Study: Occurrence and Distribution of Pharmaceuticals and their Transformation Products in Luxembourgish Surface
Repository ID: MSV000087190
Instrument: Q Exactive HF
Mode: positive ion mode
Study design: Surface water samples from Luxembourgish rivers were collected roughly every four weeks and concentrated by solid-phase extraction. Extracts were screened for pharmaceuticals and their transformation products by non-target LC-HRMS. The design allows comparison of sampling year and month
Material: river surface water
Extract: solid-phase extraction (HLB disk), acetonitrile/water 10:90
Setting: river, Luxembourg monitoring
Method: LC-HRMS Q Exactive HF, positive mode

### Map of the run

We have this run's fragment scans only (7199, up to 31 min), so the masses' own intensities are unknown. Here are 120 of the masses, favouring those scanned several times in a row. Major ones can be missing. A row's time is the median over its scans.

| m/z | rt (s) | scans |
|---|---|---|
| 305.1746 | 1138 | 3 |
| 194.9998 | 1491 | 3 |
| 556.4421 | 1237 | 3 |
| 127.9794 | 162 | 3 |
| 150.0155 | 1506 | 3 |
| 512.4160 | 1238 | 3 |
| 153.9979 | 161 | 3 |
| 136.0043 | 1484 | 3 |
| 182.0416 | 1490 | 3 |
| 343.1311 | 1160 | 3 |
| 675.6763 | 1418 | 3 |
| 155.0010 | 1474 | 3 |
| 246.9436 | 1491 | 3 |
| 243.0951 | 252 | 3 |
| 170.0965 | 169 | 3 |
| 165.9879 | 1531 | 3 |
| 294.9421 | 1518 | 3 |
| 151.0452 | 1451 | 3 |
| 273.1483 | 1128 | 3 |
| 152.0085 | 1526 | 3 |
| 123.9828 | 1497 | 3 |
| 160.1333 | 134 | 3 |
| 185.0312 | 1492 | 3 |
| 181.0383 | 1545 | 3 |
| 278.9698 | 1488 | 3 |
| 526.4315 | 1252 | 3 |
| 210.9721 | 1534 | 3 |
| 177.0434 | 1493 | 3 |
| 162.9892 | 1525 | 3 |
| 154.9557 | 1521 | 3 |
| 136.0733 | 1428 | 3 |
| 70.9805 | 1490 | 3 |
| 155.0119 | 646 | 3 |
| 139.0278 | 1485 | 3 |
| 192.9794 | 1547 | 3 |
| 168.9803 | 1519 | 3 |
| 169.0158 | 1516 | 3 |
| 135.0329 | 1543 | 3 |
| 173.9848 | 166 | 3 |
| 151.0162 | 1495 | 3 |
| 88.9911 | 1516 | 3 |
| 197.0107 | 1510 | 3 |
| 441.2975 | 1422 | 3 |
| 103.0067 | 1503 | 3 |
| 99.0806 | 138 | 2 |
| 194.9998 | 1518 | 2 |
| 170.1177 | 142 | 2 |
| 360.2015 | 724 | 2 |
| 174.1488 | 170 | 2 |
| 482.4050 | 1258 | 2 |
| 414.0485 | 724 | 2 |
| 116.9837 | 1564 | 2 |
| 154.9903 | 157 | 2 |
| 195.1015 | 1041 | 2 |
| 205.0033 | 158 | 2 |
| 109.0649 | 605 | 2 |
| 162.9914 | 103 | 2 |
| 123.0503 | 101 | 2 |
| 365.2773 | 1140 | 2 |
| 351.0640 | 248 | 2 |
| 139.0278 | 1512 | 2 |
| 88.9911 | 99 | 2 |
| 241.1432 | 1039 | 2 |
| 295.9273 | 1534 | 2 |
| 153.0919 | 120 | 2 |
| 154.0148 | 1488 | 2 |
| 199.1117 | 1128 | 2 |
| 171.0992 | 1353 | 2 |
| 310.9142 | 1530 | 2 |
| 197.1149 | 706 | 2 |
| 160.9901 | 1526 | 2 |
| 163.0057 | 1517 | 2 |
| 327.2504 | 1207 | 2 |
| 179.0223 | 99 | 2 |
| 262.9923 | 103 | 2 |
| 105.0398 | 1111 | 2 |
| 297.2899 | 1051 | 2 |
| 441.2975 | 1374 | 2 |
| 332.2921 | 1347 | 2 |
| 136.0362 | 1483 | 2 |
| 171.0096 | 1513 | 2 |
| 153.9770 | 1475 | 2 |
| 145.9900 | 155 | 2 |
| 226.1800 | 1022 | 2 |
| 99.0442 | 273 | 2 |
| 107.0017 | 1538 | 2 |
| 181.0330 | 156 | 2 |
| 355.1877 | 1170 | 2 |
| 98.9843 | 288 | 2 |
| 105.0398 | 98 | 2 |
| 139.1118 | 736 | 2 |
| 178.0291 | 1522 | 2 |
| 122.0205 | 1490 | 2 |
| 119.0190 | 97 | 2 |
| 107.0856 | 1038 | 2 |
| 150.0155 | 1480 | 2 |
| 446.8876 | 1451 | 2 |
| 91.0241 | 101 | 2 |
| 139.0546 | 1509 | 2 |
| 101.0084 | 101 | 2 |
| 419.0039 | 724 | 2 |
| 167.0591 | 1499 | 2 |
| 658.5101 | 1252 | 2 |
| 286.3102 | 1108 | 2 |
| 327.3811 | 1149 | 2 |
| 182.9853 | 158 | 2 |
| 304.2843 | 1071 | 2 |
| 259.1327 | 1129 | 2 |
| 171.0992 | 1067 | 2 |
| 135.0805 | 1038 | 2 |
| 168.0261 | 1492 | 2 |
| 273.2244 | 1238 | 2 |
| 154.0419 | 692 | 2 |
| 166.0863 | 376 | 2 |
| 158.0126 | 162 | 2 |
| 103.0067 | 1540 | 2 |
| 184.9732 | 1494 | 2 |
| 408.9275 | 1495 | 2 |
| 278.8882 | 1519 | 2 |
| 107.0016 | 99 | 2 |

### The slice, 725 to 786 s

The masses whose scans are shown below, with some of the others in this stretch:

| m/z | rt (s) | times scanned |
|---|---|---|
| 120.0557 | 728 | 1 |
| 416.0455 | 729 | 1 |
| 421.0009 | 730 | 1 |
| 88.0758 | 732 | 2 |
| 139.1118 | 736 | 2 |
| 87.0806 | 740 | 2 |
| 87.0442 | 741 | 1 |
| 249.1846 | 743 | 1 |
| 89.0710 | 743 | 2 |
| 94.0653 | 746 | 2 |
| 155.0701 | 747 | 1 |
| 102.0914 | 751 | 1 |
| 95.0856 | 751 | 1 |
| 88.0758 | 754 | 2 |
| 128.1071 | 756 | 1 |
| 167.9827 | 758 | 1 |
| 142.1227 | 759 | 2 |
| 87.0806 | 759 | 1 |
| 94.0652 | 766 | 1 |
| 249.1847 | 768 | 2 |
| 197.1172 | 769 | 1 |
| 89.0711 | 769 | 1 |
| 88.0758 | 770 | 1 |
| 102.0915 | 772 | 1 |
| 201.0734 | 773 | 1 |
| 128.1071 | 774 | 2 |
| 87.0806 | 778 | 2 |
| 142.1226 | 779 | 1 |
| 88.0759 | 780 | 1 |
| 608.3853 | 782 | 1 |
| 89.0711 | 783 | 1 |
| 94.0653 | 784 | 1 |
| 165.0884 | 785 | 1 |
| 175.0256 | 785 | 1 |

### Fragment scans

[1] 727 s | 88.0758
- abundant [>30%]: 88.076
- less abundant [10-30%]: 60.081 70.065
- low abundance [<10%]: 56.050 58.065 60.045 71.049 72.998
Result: Ion C4H10NO+, likely [M+H]+ of C4H9NO; structure open.
Ranked candidates for C4H9NO [M+H]+:
  2-methylazetidin-2-ol, CC1(O)CCN1, p=4%
  3-aminobut-3-en-2-ol, C=C(N)C(C)O, p=4%
  1-imino-2-methylpropan-2-ol, CC(C)(O)C=N, p=3%
  other, p=89%
Annotated peaks:
  88.076 = C4H10NO+ precursor
  71.049 = C4H7O+ loss of NH3
  70.065 = C4H8N+ loss of H2O
  60.081 = C3H10N+ loss of CO
  58.065 = C3H8N+ loss of CH2O
  56.050 = C3H6N+ loss of CH4O

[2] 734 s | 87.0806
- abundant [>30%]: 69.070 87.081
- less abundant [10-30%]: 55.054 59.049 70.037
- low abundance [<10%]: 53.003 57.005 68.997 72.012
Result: Ion C5H11O+, likely [M+H]+ of C5H10O; structure open.
Ranked candidates for C5H10O [M+H]+:
  Pentanal, CCCCC=O, p=37%
  Isovaleraldehyde, CC(C)CC=O, p=7%
  2-methylbutanal, CCC(C)C=O, p=6%
  2-methyl-3-buten-2-ol, C=CC(C)(C)O, p=5%
  other, p=45%
Annotated peaks:
  87.081 = C5H11O+ precursor
  69.070 = C5H9+ loss of H2O
  59.049 = C3H7O+ loss of C2H4
  55.054 = C4H7+ loss of CH4O

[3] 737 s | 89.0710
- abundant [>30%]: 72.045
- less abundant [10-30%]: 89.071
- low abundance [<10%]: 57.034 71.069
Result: Ion formula C3H9N2O+; adduct and structure open. Possibly formed in the source.
Annotated peaks:
  89.071 = C3H9N2O+ precursor
  72.045 = C3H6NO+ loss of NH3

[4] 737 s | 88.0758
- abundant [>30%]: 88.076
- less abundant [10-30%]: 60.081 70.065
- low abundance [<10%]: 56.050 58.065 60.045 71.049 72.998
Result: Ion C4H10NO+, likely [M+H]+ of C4H9NO; structure open.
Ranked candidates for C4H9NO [M+H]+:
  2-methylazetidin-2-ol, CC1(O)CCN1, p=4%
  3-aminobut-3-en-2-ol, C=C(N)C(C)O, p=4%
  1-imino-2-methylpropan-2-ol, CC(C)(O)C=N, p=3%
  other, p=89%
Annotated peaks:
  88.076 = C4H10NO+ precursor
  71.049 = C4H7O+ loss of NH3
  70.065 = C4H8N+ loss of H2O
  60.081 = C3H10N+ loss of CO
  58.065 = C3H8N+ loss of CH2O
  56.050 = C3H6N+ loss of CH4O

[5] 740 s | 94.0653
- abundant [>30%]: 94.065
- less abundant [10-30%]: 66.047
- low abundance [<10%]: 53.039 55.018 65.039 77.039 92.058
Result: Ion formula C6H8N+; adduct and structure open. Likely class: Benzene and substituted derivatives.
Annotated peaks:
  94.065 = C6H8N+ precursor
  77.039 = C6H5+ loss of NH3
  65.039 = C5H5+ loss of CH3N
  53.039 = C4H5+ loss of C2H3N

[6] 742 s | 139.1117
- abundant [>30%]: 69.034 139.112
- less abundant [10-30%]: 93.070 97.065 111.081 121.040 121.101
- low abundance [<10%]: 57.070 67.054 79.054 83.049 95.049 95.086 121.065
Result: C9H14O, [M+H]+: Isophorone or an isomer (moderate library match). O=C1C=C(C)CC(C)(C)C1.
Annotated peaks:
  139.112 = C9H15O+ precursor
  121.101 = C9H13+ loss of H2O
  111.081 = C7H11O+ loss of C2H4
  97.065 = C6H9O+ loss of C3H6
  95.086 = C7H11+ loss of C2H4O
  93.070 = C7H9+ loss of C2H6O
  83.049 = C5H7O+ loss of C4H8
  79.054 = C6H7+ loss of C3H8O
  69.034 = C4H5O+ loss of C5H10

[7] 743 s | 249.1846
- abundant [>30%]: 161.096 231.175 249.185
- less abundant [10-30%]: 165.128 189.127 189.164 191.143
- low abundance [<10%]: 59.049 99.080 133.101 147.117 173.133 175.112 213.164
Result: Ion C16H25O2+, likely [M+H]+ of C16H24O2; structure open.
Annotated peaks:
  249.185 = C16H25O2+ precursor
  231.175 = C16H23O+ loss of H2O
  213.164 = C16H21+ loss of 2 H2O
  191.143 = C13H19O+ loss of C3H6O
  189.164 = C14H21+ loss of C2H4O2
  189.127 = C13H17O+ loss of C3H8O
  175.112 = C12H15O+ loss of C4H10O
  173.133 = C13H17+ loss of C3H8O2
  165.128 = C11H17O+ loss of C5H8O
  161.096 = C11H13O+ loss of C5H12O
  147.117 = C11H15+
  133.101 = C10H13+
  99.080 = C6H11O+
  59.049 = C3H7O+

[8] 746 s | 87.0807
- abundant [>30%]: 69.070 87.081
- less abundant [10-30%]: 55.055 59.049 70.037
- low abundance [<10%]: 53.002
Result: Ion C5H11O+, likely [M+H]+ of C5H10O; structure open. Likely class: Organooxygen compounds.
Ranked candidates for C5H10O [M+H]+:
  Pentanal, CCCCC=O, p=37%
  Isovaleraldehyde, CC(C)CC=O, p=7%
  2-methylbutanal, CCC(C)C=O, p=6%
  2-methyl-3-buten-2-ol, C=CC(C)(C)O, p=5%
  other, p=45%
Annotated peaks:
  87.081 = C5H11O+ precursor
  69.070 = C5H9+ loss of H2O
  59.049 = C3H7O+ loss of C2H4
  55.055 = C4H7+ loss of CH4O

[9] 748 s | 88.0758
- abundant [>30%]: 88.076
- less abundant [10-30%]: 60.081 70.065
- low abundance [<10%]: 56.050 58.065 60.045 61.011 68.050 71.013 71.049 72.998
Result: Ion C4H10NO+, likely [M+H]+ of C4H9NO; structure open.
Ranked candidates for C4H9NO [M+H]+:
  2-methylazetidin-2-ol, CC1(O)CCN1, p=4%
  3-aminobut-3-en-2-ol, C=C(N)C(C)O, p=4%
  1-imino-2-methylpropan-2-ol, CC(C)(O)C=N, p=3%
  other, p=89%
Annotated peaks:
  88.076 = C4H10NO+ precursor
  71.049 = C4H7O+ loss of NH3
  70.065 = C4H8N+ loss of H2O
  60.081 = C3H10N+ loss of CO
  58.065 = C3H8N+ loss of CH2O
  56.050 = C3H6N+ loss of CH4O

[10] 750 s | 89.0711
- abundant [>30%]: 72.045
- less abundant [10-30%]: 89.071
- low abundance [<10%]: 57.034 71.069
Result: Ion formula C3H9N2O+; adduct and structure open. Possibly formed in the source.
Annotated peaks:
  89.071 = C3H9N2O+ precursor
  72.045 = C3H6NO+ loss of NH3

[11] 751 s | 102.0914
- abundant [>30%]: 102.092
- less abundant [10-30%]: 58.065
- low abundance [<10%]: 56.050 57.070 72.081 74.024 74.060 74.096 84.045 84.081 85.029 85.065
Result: Ion formula C5H12NO+; adduct and structure open.
Annotated peaks:
  102.092 = C5H12NO+ precursor
  84.081 = C5H10N+ loss of H2O
  74.096 = C4H12N+ loss of CO
  74.060 = C3H8NO+ loss of C2H4
  72.081 = C4H10N+ loss of CH2O
  58.065 = C3H8N+ loss of C2H4O
  57.070 = C4H9+ loss of CH3NO

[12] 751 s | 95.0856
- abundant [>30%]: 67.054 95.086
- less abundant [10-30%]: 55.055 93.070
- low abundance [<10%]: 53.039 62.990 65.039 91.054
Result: Ion formula C7H11+; adduct and structure open.
Ranked candidates for C7H12O [M+H-H2O]+:
  2E,4Z-Heptadien-1-ol, CCC=CC=CCO, p=11%
  other, p=89%
Annotated peaks:
  95.086 = C7H11+ precursor
  67.054 = C5H7+ loss of C2H4
  65.039 = C5H5+ loss of C2H6
  55.055 = C4H7+ loss of C3H4
  53.039 = C4H5+ loss of C3H6

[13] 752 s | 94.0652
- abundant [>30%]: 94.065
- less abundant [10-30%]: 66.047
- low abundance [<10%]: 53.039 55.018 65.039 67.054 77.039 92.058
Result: Ion formula C6H8N+; adduct and structure open. Likely class: Benzene and substituted derivatives.
Annotated peaks:
  77.039 = C6H5+ loss of NH3
  67.054 = C5H7+ loss of HCN
  65.039 = C5H5+ loss of CH3N
  53.039 = C4H5+ loss of C2H3N

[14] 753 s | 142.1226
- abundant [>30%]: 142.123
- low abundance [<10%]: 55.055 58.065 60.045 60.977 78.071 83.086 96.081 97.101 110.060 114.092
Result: Ion formula C8H16NO+; adduct and structure open.
Ranked candidates for C8H15NO [M+H]+:
  N-Cyclohexylacetamide, CC(=O)NC1CCCCC1, p=32%
  other, p=68%
Annotated peaks:
  142.123 = C8H16NO+ precursor
  114.092 = C6H12NO+ loss of C2H4
  97.101 = C7H13+ loss of CH3NO
  96.081 = C6H10N+ loss of C2H6O
  83.086 = C6H11+ loss of C2H5NO
  60.045 = C2H6NO+ loss of C6H10
  58.065 = C3H8N+ loss of C5H8O
  55.055 = C4H7+ loss of C4H9NO

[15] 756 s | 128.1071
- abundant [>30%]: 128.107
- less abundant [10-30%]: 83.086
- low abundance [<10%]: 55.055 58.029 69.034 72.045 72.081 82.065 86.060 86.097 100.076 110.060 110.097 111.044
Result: Ion formula C7H14NO+; adduct and structure open.
Annotated peaks:
  128.107 = C7H14NO+ precursor
  110.097 = C7H12N+ loss of H2O
  100.076 = C5H10NO+ loss of C2H4
  86.097 = C5H12N+ loss of C2H2O
  86.060 = C4H8NO+ loss of C3H6
  83.086 = C6H11+ loss of CH3NO
  82.065 = C5H8N+ loss of C2H6O
  72.081 = C4H10N+ loss of C3H4O
  72.045 = C3H6NO+ loss of C4H8
  69.034 = C4H5O+ loss of C3H9N
  58.029 = C2H4NO+ loss of C5H10
  55.055 = C4H7+ loss of C3H7NO

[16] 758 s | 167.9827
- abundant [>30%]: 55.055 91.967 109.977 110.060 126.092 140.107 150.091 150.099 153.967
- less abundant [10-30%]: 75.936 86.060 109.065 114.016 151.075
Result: No formula scored well. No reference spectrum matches.

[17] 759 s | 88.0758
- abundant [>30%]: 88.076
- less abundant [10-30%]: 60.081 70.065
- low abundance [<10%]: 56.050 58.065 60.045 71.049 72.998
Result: Ion C4H10NO+, likely [M+H]+ of C4H9NO; structure open.
Ranked candidates for C4H9NO [M+H]+:
  2-methylazetidin-2-ol, CC1(O)CCN1, p=4%
  3-aminobut-3-en-2-ol, C=C(N)C(C)O, p=4%
  1-imino-2-methylpropan-2-ol, CC(C)(O)C=N, p=3%
  other, p=89%
Annotated peaks:
  88.076 = C4H10NO+ precursor
  71.049 = C4H7O+ loss of NH3
  70.065 = C4H8N+ loss of H2O
  60.081 = C3H10N+ loss of CO
  58.065 = C3H8N+ loss of CH2O
  56.050 = C3H6N+ loss of CH4O

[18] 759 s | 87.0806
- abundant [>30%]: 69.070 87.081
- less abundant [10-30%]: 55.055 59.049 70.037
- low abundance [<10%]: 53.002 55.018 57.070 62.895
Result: Ion C5H11O+, likely [M+H]+ of C5H10O; structure open. Likely class: Organooxygen compounds.
Ranked candidates for C5H10O [M+H]+:
  Pentanal, CCCCC=O, p=37%
  Isovaleraldehyde, CC(C)CC=O, p=7%
  2-methylbutanal, CCC(C)C=O, p=6%
  2-methyl-3-buten-2-ol, C=CC(C)(C)O, p=5%
  other, p=45%
Annotated peaks:
  87.081 = C5H11O+ precursor
  69.070 = C5H9+ loss of H2O
  59.049 = C3H7O+ loss of C2H4
  57.070 = C4H9+ loss of CH2O
  55.055 = C4H7+ loss of CH4O

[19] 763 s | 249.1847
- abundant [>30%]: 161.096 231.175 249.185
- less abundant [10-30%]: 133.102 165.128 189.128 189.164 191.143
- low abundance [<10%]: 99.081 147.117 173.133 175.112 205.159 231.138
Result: Ion C16H25O2+, likely [M+H]+ of C16H24O2; structure open.
Annotated peaks:
  249.185 = C16H25O2+ precursor
  231.175 = C16H23O+ loss of H2O
  205.159 = C14H21O+ loss of C2H4O
  191.143 = C13H19O+ loss of C3H6O
  189.164 = C14H21+ loss of C2H4O2
  189.128 = C13H17O+ loss of C3H8O
  175.112 = C12H15O+ loss of C4H10O
  173.133 = C13H17+ loss of C3H8O2
  165.128 = C11H17O+ loss of C5H8O
  161.096 = C11H13O+ loss of C5H12O
  147.117 = C11H15+
  133.102 = C10H13+
  99.081 = C6H11O+

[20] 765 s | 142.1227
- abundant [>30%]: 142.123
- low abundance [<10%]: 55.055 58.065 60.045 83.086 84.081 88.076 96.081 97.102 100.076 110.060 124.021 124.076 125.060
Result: Ion formula C8H16NO+; adduct and structure open.
Ranked candidates for C8H15NO [M+H]+:
  N-Cyclohexylacetamide, CC(=O)NC1CCCCC1, p=34%
  2,4,4,6-tetramethyl-5,6-dihydro-1,3-oxazine, CC1=NC(C)(C)CC(C)O1, p=3%
  other, p=63%
Annotated peaks:
  142.123 = C8H16NO+ precursor
  100.076 = C5H10NO+ loss of C3H6
  97.102 = C7H13+ loss of CH3NO
  96.081 = C6H10N+ loss of C2H6O
  88.076 = C4H10NO+ loss of C4H6
  84.081 = C5H10N+ loss of C3H6O
  83.086 = C6H11+ loss of C2H5NO
  60.045 = C2H6NO+ loss of C6H10
  58.065 = C3H8N+ loss of C5H8O
  55.055 = C4H7+ loss of C4H9NO

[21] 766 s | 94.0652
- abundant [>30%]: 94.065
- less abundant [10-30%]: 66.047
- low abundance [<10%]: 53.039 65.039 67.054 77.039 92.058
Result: Ion formula C6H8N+; adduct and structure open. Likely class: Benzene and substituted derivatives.
Annotated peaks:
  77.039 = C6H5+ loss of NH3
  67.054 = C5H7+ loss of HCN
  65.039 = C5H5+ loss of CH3N
  53.039 = C4H5+ loss of C2H3N

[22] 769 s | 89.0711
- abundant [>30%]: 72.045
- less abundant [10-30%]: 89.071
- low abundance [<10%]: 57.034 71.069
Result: Ion C3H9N2O+, likely [M+H]+ of C3H8N2O; structure open.
Ranked candidates for C3H8N2O [M+H]+:
  1,1-Dimethylurea, CN(C)C(N)=O, p=10%
  beta-alaninamide, NCCC(N)=O, p=10%
  Propionohydrazide, CCC(=O)NN, p=4%
  other, p=76%
Annotated peaks:
  89.071 = C3H9N2O+ precursor
  72.045 = C3H6NO+ loss of NH3

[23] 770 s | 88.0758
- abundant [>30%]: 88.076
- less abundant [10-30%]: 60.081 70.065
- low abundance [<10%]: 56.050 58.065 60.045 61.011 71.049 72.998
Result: Ion C4H10NO+, likely [M+H]+ of C4H9NO; structure open.
Ranked candidates for C4H9NO [M+H]+:
  2-methylazetidin-2-ol, CC1(O)CCN1, p=4%
  3-aminobut-3-en-2-ol, C=C(N)C(C)O, p=4%
  1-imino-2-methylpropan-2-ol, CC(C)(O)C=N, p=3%
  other, p=89%
Annotated peaks:
  88.076 = C4H10NO+ precursor
  70.065 = C4H8N+ loss of H2O
  60.081 = C3H10N+ loss of CO
  58.065 = C3H8N+ loss of CH2O
  56.050 = C3H6N+ loss of CH4O

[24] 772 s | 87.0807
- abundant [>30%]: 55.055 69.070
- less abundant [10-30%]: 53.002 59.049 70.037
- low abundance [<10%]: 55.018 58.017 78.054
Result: Ion C5H11O+, likely [M+H]+ of C5H10O; structure open.
Ranked candidates for C5H10O [M+H]+:
  Pentanal, CCCCC=O, p=37%
  Isovaleraldehyde, CC(C)CC=O, p=7%
  2-methylbutanal, CCC(C)C=O, p=6%
  2-methyl-3-buten-2-ol, C=CC(C)(C)O, p=5%
  other, p=45%
Annotated peaks:
  69.070 = C5H9+ loss of H2O
  59.049 = C3H7O+ loss of C2H4
  55.055 = C4H7+ loss of CH4O

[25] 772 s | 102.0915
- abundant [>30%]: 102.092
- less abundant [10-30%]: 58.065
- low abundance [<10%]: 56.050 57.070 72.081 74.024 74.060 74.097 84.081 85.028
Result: Ion formula C5H12NO+; adduct and structure open.
Annotated peaks:
  102.092 = C5H12NO+ precursor
  84.081 = C5H10N+ loss of H2O
  74.097 = C4H12N+ loss of CO
  74.060 = C3H8NO+ loss of C2H4
  72.081 = C4H10N+ loss of CH2O
  58.065 = C3H8N+ loss of C2H4O
  57.070 = C4H9+ loss of CH3NO
  56.050 = C3H6N+ loss of C2H6O

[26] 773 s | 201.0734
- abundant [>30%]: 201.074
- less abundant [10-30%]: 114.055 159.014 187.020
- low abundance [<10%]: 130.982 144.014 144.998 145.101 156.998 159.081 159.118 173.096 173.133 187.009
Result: No formula scored well. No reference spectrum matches.

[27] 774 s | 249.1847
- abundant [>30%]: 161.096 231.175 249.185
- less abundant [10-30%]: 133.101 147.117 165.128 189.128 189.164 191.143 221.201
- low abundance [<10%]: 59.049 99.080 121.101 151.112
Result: Ion C16H25O2+, likely [M+H]+ of C16H24O2; structure open.
Annotated peaks:
  249.185 = C16H25O2+ precursor
  231.175 = C16H23O+ loss of H2O
  191.143 = C13H19O+ loss of C3H6O
  189.164 = C14H21+ loss of C2H4O2
  189.128 = C13H17O+ loss of C3H8O
  165.128 = C11H17O+ loss of C5H8O
  161.096 = C11H13O+ loss of C5H12O
  151.112 = C10H15O+ loss of C6H10O
  147.117 = C11H15+
  133.101 = C10H13+
  121.101 = C9H13+
  99.080 = C6H11O+
  59.049 = C3H7O+

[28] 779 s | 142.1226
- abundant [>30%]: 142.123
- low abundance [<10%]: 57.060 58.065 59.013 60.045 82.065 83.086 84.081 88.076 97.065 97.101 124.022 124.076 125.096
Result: Ion formula C8H16NO+; adduct and structure open.
Ranked candidates for C8H15NO [M+H]+:
  N-Cyclohexylacetamide, CC(=O)NC1CCCCC1, p=13%
  5-amino-2,4-dimethylhex-3-enal, CC(=CC(C)C=O)C(C)N, p=4%
  other, p=83%
Annotated peaks:
  142.123 = C8H16NO+ precursor
  125.096 = C8H13O+ loss of NH3
  97.101 = C7H13+ loss of CH3NO
  97.065 = C6H9O+ loss of C2H7N
  88.076 = C4H10NO+ loss of C4H6
  84.081 = C5H10N+ loss of C3H6O
  83.086 = C6H11+ loss of C2H5NO
  82.065 = C5H8N+ loss of C3H8O
  60.045 = C2H6NO+ loss of C6H10
  58.065 = C3H8N+ loss of C5H8O

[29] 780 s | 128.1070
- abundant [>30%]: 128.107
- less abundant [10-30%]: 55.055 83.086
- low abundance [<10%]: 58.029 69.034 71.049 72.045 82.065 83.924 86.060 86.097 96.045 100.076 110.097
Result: Ion formula C7H14NO+; adduct and structure open.
Annotated peaks:
  128.107 = C7H14NO+ precursor
  110.097 = C7H12N+ loss of H2O
  100.076 = C5H10NO+ loss of C2H4
  86.097 = C5H12N+ loss of C2H2O
  86.060 = C4H8NO+ loss of C3H6
  83.086 = C6H11+ loss of CH3NO
  82.065 = C5H8N+ loss of C2H6O
  72.045 = C3H6NO+ loss of C4H8
  71.049 = C4H7O+ loss of C3H7N
  69.034 = C4H5O+ loss of C3H9N
  58.029 = C2H4NO+ loss of C5H10
  55.055 = C4H7+ loss of C3H7NO

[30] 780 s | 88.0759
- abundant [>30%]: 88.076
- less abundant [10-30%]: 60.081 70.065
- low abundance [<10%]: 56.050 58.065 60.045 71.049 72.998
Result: Ion formula C4H10NO+; adduct and structure open.
Annotated peaks:
  88.076 = C4H10NO+ precursor
  70.065 = C4H8N+ loss of H2O
  60.081 = C3H10N+ loss of CO
  58.065 = C3H8N+ loss of CH2O
  56.050 = C3H6N+ loss of CH4O

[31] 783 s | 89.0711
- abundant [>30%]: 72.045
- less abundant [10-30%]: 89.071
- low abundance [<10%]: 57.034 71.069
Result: Ion C3H9N2O+, likely [M+H]+ of C3H8N2O; structure open.
Ranked candidates for C3H8N2O [M+H]+:
  1,1-Dimethylurea, CN(C)C(N)=O, p=10%
  beta-alaninamide, NCCC(N)=O, p=10%
  Propionohydrazide, CCC(=O)NN, p=4%
  other, p=76%
Annotated peaks:
  89.071 = C3H9N2O+ precursor
  72.045 = C3H6NO+ loss of NH3

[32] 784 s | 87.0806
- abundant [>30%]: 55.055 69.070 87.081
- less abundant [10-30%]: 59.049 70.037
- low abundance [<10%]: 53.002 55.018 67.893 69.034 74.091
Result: Ion C5H11O+, likely [M+H]+ of C5H10O; structure open. Likely class: Organooxygen compounds.
Ranked candidates for C5H10O [M+H]+:
  Pentanal, CCCCC=O, p=37%
  Isovaleraldehyde, CC(C)CC=O, p=7%
  2-methylbutanal, CCC(C)C=O, p=6%
  2-methyl-3-buten-2-ol, C=CC(C)(C)O, p=5%
  other, p=45%
Annotated peaks:
  87.081 = C5H11O+ precursor
  69.070 = C5H9+ loss of H2O
  59.049 = C3H7O+ loss of C2H4
  55.055 = C4H7+ loss of CH4O

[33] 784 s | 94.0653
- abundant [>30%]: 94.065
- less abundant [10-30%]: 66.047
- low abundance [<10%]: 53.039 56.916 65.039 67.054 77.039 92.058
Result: Ion formula C6H8N+; adduct and structure open. Likely class: Benzene and substituted derivatives.
Annotated peaks:
  94.065 = C6H8N+ precursor
  77.039 = C6H5+ loss of NH3
  67.054 = C5H7+ loss of HCN
  65.039 = C5H5+ loss of CH3N
  53.039 = C4H5+ loss of C2H3N

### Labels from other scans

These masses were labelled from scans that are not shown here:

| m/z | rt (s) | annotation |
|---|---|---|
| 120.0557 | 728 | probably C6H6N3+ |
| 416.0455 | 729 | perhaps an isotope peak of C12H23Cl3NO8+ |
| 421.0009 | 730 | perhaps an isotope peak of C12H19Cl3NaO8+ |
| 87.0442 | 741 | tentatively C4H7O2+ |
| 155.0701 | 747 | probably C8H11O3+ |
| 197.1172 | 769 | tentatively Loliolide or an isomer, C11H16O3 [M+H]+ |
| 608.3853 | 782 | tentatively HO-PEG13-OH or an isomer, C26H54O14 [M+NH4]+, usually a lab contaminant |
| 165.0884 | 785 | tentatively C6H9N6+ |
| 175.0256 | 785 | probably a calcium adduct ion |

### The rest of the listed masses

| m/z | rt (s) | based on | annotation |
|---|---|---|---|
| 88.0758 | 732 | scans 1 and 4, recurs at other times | probably C4H9NO [M+H]+ (perhaps background, or a peak's tail) |
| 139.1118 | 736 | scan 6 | tentatively Isophorone or an isomer, C9H14O [M+H]+ |
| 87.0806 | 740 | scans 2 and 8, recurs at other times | probably C5H10O [M+H]+ (perhaps background, or a peak's tail) |
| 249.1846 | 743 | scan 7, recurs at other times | probably C16H24O2 [M+H]+ (perhaps background, or a peak's tail) |
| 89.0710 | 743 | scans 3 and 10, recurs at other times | C3H9N2O+ (perhaps background, or a peak's tail) |
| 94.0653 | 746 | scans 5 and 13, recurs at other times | C6H8N+ (perhaps background, or a peak's tail) |
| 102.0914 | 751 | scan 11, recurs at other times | C5H12NO+ (perhaps background, or a peak's tail) |
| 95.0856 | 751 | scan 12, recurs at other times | C7H11+ (perhaps background, or a peak's tail) |
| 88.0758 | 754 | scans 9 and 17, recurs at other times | probably C4H9NO [M+H]+ (perhaps background, or a peak's tail) |
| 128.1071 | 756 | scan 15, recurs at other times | C7H14NO+ (perhaps background, or a peak's tail) |
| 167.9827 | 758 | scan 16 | unassigned |
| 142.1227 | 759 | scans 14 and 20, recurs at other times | C8H16NO+ (perhaps background, or a peak's tail) |
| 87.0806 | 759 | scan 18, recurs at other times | probably C5H10O [M+H]+ (perhaps background, or a peak's tail) |
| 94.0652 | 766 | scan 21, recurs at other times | C6H8N+ (perhaps background, or a peak's tail) |
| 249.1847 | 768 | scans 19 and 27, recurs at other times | probably C16H24O2 [M+H]+ (perhaps background, or a peak's tail) |
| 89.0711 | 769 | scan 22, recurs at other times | probably C3H8N2O [M+H]+ (perhaps background, or a peak's tail) |
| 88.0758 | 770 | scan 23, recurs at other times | probably C4H9NO [M+H]+ (perhaps background, or a peak's tail) |
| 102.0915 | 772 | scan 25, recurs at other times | C5H12NO+ (perhaps background, or a peak's tail) |
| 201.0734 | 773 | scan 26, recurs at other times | unassigned (perhaps background, or a peak's tail) |
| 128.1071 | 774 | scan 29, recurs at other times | C7H14NO+ (perhaps background, or a peak's tail) |
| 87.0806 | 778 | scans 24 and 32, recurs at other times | probably C5H10O [M+H]+ (perhaps background, or a peak's tail) |
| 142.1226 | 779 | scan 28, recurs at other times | C8H16NO+ (perhaps background, or a peak's tail) |
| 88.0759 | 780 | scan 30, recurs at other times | C4H10NO+ (perhaps background, or a peak's tail) |
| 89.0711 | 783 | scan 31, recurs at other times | probably C3H8N2O [M+H]+ (perhaps background, or a peak's tail) |
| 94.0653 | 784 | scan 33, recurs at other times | C6H8N+ (perhaps background, or a peak's tail) |